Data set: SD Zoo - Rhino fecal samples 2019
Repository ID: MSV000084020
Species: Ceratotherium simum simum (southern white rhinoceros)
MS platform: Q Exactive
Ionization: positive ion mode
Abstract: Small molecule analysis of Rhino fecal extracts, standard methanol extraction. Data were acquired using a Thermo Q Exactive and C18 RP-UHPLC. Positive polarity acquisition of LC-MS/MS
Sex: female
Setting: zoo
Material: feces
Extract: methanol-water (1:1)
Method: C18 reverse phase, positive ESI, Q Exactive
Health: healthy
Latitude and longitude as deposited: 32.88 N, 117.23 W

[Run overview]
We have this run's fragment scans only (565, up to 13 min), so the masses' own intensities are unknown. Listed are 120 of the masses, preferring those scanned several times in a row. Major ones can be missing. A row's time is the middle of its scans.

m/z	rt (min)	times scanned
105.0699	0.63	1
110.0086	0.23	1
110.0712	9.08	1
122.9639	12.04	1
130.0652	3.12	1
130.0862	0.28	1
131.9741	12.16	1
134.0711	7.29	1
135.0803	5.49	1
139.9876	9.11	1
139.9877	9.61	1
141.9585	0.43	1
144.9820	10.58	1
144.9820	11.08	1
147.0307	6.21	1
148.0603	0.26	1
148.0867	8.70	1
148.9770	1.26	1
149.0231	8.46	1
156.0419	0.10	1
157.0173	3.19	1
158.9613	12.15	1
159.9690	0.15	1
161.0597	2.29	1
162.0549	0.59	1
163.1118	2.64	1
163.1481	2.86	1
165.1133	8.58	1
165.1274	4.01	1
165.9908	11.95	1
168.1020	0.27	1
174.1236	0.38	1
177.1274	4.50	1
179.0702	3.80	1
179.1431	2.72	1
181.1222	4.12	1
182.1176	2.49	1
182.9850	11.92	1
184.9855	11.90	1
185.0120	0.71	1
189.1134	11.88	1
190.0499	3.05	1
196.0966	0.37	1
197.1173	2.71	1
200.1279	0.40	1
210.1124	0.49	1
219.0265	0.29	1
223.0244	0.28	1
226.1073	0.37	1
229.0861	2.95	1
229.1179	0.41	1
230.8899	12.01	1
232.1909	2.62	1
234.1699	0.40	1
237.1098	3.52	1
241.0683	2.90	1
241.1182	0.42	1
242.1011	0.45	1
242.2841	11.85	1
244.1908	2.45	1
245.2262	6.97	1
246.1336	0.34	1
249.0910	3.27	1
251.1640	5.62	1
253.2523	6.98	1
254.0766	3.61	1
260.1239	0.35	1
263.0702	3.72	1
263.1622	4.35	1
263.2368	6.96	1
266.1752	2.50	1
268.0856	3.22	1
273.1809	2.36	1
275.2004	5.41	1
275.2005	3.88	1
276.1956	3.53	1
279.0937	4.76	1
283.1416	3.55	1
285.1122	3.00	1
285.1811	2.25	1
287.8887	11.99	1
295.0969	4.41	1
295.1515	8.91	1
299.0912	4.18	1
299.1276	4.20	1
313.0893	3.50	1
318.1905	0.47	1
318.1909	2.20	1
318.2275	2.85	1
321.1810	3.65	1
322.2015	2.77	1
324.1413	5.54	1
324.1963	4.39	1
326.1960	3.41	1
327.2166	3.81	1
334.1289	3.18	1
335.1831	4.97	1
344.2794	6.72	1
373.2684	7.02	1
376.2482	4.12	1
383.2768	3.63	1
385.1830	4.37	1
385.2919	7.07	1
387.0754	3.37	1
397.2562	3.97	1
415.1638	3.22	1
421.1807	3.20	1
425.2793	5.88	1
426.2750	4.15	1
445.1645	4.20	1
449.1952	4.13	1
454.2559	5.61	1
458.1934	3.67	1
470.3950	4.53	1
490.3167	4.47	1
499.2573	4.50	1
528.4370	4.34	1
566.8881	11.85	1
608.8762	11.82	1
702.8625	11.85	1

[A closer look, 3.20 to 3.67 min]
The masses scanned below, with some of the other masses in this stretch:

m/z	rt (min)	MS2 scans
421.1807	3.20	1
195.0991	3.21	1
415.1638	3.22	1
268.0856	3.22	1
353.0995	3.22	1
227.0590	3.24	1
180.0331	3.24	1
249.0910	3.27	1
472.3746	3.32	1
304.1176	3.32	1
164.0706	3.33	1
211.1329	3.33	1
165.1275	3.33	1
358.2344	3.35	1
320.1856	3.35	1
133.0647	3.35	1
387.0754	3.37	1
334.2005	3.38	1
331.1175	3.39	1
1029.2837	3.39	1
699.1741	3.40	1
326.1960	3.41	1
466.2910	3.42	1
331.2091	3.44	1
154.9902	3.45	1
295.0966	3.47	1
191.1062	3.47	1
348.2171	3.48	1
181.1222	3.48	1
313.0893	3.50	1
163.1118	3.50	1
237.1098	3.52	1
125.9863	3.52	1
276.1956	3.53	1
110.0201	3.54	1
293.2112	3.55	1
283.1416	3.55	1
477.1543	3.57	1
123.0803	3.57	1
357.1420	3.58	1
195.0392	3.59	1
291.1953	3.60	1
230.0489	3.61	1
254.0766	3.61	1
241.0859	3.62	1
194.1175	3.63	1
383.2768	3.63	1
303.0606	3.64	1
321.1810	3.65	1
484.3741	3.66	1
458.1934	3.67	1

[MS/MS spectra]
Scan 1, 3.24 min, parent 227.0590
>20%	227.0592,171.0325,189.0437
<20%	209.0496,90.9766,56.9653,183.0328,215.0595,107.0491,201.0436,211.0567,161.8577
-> Reads as metal adduct ion. This scan alone may not settle the call. Confidence 0.95.

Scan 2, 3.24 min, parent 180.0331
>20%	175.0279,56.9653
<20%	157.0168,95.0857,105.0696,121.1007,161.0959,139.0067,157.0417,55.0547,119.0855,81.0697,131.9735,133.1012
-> Probably not a sample metabolite as such: calcium adduct ion, CaC7H10NO2+. Confidence 0.60.

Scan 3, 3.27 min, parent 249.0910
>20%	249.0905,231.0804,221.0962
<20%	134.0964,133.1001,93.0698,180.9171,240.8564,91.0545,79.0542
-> Likely formula C17H12O2 ([M+H]+, ion C17H13O2+). Confidence 0.82.
Annotated peaks:
249.0905 C17H13O2+ precursor
231.0804 C17H11O+ (loss of H2O)
221.0962 C16H13O+ (loss of CO)
91.0545 C7H7+
79.0542 C6H7+

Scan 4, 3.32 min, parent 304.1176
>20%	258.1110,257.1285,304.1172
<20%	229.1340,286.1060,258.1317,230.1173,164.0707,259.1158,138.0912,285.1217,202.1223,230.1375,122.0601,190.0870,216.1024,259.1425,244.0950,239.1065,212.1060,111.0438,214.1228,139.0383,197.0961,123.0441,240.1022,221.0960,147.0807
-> Precursor loses H2O to 286.1060, CH2O2 to 258.1110, C2H2O3 to 230.1173. By mass alone: 138.0912 C8H12NO+. Formula: undetermined. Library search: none.

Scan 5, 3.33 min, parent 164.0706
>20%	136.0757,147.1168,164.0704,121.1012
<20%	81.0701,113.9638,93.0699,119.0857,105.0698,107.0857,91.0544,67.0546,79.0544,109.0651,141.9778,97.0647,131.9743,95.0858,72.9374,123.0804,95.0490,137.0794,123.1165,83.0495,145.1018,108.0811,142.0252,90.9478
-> Best ion formula, uncertain: C9H10NO2+. Confidence 0.74.
Annotated peaks:
164.0704 C9H10NO2+ precursor
136.0757 C8H10NO+ (loss of CO)
109.0651 C7H9O+ (loss of C2HNO)
105.0698 C8H9+ (loss of CHNO2)
97.0647 C6H9O+ (loss of C3HNO)
95.0490 C6H7O+ (loss of C3H3NO)
93.0699 C7H9+ (loss of C2HNO2)
91.0544 C7H7+ (loss of C2H3NO2)
81.0701 C6H9+ (loss of C3HNO2)
79.0544 C6H7+ (loss of C3H3NO2)
67.0546 C5H7+ (loss of C4H3NO2)

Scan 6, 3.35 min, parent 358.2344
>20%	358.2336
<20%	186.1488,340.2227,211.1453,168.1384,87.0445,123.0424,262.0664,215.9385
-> Best ion formula, uncertain: C17H32N3O5+. This scan alone may not settle the call. Confidence 0.78.
Annotated peaks:
358.2336 C17H32N3O5+ precursor
340.2227 C17H30N3O4+ (loss of H2O)
186.1488 C10H20NO2+
168.1384 C10H18NO+
123.0424 C5H5N3O+•
87.0445 C4H7O2+

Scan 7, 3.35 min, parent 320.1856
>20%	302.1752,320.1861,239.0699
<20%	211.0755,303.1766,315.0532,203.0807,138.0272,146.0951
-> Likely formula C18H25NO4 ([M+H]+, ion C18H26NO4+). Confidence 0.73.
Annotated peaks:
320.1861 C18H26NO4+ precursor
302.1752 C18H24NO3+ (loss of H2O)

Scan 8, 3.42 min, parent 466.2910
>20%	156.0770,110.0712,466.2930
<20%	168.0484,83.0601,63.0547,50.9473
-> Best ion formula, uncertain: C24H40N3O6+. Confidence 0.64.
Annotated peaks:
466.2930 C24H40N3O6+ precursor
156.0770 C6H10N3O2+
110.0712 C5H8N3+
83.0601 C4H7N2+

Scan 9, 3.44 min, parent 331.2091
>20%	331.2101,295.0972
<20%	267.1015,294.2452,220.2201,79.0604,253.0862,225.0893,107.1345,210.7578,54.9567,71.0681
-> Composition C15H32NaO6+; not identified further. This ion alone may not settle the call.

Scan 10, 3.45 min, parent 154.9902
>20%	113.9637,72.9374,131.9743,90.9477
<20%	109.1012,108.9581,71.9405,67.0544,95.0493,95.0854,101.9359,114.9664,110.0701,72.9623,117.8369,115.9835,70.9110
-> Reads as inorganic or metal-containing ion. Confidence 0.80.

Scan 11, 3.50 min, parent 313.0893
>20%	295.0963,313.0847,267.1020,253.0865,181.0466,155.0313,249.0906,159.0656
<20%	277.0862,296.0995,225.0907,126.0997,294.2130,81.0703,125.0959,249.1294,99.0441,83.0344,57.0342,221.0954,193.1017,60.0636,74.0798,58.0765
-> Precursor loses C5H8O4 to 181.0466. By mass alone: 159.0656 C7H11O4+, 125.0959 C8H13O+, 99.0441 C5H7O2+, 81.0703 C6H9+. Formula: undetermined. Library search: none.

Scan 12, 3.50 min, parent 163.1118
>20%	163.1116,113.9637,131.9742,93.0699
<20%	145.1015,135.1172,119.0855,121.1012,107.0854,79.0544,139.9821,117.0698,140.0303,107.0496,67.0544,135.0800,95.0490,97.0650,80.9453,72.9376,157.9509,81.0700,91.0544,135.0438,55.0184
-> Composition C11H15O+; not identified further. Confidence 1.00.
Annotated peaks:
163.1116 C11H15O+ precursor
145.1015 C11H13+ (loss of H2O)
135.1172 C10H15+ (loss of CO)
135.0800 C9H11O+ (loss of C2H4)
121.1012 C9H13+ (loss of C2H2O)
119.0855 C9H11+ (loss of C2H4O)
117.0698 C9H9+ (loss of C2H6O)
107.0854 C8H11+ (loss of C3H4O)
107.0496 C7H7O+ (loss of C4H8)
97.0650 C6H9O+ (loss of C5H6)
95.0490 C6H7O+ (loss of C5H8)
93.0699 C7H9+ (loss of C4H6O)
91.0544 C7H7+ (loss of C4H8O)
81.0700 C6H9+ (loss of C5H6O)
79.0544 C6H7+ (loss of C5H8O)
67.0544 C5H7+ (loss of C6H8O)
55.0184 C3H3O+

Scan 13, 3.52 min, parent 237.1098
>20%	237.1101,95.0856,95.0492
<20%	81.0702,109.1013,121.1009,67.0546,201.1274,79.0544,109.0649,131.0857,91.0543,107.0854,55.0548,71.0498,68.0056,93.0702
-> Best ion formula, uncertain: C11H18NaO4+. Confidence 0.52.
Annotated peaks:
237.1101 C11H18NaO4+ precursor
131.0857 C10H11+
121.1009 C9H13+
109.1013 C8H13+
109.0649 C7H9O+
107.0854 C8H11+
95.0856 C7H11+
95.0492 C6H7O+
93.0702 C7H9+
91.0543 C7H7+
81.0702 C6H9+
79.0544 C6H7+
71.0498 C4H7O+
67.0546 C5H7+
55.0548 C4H7+

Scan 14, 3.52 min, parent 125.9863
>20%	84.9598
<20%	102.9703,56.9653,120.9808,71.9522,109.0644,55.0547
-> Probably not a sample metabolite as such: calcium adduct ion, CaC3H4NO2+. Confidence 0.65.

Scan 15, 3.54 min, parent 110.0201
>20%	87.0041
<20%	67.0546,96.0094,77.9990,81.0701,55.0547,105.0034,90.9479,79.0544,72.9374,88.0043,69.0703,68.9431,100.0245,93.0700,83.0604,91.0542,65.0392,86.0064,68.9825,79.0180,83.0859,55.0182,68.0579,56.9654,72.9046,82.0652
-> Reads as inorganic or metal-containing ion. This scan alone may not settle the call. Confidence 0.90.

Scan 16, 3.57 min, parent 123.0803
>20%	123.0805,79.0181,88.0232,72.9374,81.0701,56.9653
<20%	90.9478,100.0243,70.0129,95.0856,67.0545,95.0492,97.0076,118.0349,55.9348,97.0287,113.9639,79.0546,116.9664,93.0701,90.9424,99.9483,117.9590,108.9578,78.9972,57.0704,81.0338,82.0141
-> Likely formula C8H10O ([M+H]+, ion C8H11O+).

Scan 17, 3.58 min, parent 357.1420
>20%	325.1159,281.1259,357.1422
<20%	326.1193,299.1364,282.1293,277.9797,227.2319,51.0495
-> Likely formula C17H22N2O5 ([M+Na]+, ion C17H22N2NaO5+). Confidence 0.80. Likely class: Carboxylic acids and derivatives.
Annotated peaks:
357.1422 C17H22N2NaO5+ precursor
325.1159 C16H18N2NaO4+ (loss of CH4O)
281.1259 C15H18N2NaO2+ (loss of C2H4O3)

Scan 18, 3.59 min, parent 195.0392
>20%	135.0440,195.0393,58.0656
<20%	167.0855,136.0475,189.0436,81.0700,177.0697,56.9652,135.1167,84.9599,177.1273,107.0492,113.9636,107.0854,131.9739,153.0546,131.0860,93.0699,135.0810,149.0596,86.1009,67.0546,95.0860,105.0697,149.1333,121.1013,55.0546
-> Formula: undetermined. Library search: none.

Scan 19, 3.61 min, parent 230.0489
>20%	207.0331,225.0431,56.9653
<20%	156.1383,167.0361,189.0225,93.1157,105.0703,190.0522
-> Reads as siloxane background ion. Confidence 0.95.

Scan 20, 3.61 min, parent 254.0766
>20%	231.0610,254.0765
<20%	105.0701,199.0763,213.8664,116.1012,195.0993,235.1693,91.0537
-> By mass alone: 91.0537 C7H7+. Formula: undetermined. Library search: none.

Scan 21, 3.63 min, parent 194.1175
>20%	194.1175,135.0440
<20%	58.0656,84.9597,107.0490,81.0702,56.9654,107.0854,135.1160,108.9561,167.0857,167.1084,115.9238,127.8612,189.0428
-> Tentatively (4-carboxyphenyl)methyl-trimethylazanium, C[N+](C)(C)Cc1ccc(C(=O)O)cc1 (C11H16NO2, [M]+). Confidence 0.56.
Annotated peaks:
194.1175 C11H16NO2+ precursor
135.0440 C8H7O2+ (loss of C3H9N)
107.0490 C7H7O+ (loss of C4H9NO)
58.0656 C3H8N+
Candidates for C11H16NO2 [M]+, with the chance of each:
(4-carboxyphenyl)methyl-trimethylazanium, C[N+](C)(C)Cc1ccc(C(=O)O)cc1 (0.56)
(3-carboxyphenyl)methyl-trimethylazanium, C[N+](C)(C)Cc1cccc(C(=O)O)c1 (0.06)
other (0.38)

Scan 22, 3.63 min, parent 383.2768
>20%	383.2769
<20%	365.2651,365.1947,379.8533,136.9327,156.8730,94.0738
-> Best ion formula, uncertain: C20H40NaO5+. This scan alone may not settle the call.

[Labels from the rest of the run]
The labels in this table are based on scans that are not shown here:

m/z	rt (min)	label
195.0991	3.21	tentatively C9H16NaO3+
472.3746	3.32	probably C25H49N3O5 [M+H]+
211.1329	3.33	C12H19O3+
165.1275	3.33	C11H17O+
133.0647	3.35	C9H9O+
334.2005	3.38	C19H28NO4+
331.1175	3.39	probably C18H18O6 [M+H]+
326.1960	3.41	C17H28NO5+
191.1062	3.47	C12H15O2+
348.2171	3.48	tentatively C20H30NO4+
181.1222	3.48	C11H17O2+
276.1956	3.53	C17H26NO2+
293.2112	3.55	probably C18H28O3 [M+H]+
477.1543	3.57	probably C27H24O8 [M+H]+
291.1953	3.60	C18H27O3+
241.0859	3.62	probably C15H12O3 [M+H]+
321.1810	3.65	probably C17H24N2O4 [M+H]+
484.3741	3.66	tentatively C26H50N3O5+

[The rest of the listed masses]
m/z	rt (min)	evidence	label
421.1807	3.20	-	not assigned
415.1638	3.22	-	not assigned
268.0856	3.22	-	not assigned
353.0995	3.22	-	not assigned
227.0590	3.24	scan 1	probably a metal adduct ion
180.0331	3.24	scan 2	probably a calcium adduct ion
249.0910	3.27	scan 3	probably C17H12O2 [M+H]+
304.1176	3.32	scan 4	not assigned
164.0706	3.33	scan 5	tentatively C9H10NO2+
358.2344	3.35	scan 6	tentatively C17H32N3O5+
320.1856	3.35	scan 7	probably C18H25NO4 [M+H]+
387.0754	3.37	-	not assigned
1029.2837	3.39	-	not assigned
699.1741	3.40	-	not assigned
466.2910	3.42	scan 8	tentatively C24H40N3O6+
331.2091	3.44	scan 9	probably C15H32NaO6+
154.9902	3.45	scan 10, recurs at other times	probably an inorganic or metal-containing ion (perhaps background, or a peak's tail)
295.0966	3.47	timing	probably [M+H-2H2O]+ of the molecule that gives 331.1175 (C18H18O6)
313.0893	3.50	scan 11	not assigned
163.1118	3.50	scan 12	C11H15O+
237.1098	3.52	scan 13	tentatively C11H18NaO4+
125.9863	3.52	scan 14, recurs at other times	probably a calcium adduct ion (perhaps background, or a peak's tail)
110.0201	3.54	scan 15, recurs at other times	probably an inorganic or metal-containing ion (perhaps background, or a peak's tail)
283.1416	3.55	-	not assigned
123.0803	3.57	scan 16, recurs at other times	probably C8H10O [M+H]+ (perhaps background, or a peak's tail)
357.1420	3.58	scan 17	probably C17H22N2O5 [M+Na]+
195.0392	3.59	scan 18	not assigned
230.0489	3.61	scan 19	probably a siloxane background ion
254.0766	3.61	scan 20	not assigned
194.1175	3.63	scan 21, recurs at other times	tentatively (4-carboxyphenyl)methyl-trimethylazanium, C11H16NO2 [M]+, usually a lab contaminant (perhaps background, or a peak's tail)
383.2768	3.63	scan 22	tentatively C20H40NaO5+
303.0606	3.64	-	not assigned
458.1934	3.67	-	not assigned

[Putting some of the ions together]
- At 3.39 min, 2 masses probably come from one molecule, C18H18O6: 331.1175 [M+H]+ and 295.0966 [M+H-2H2O]+.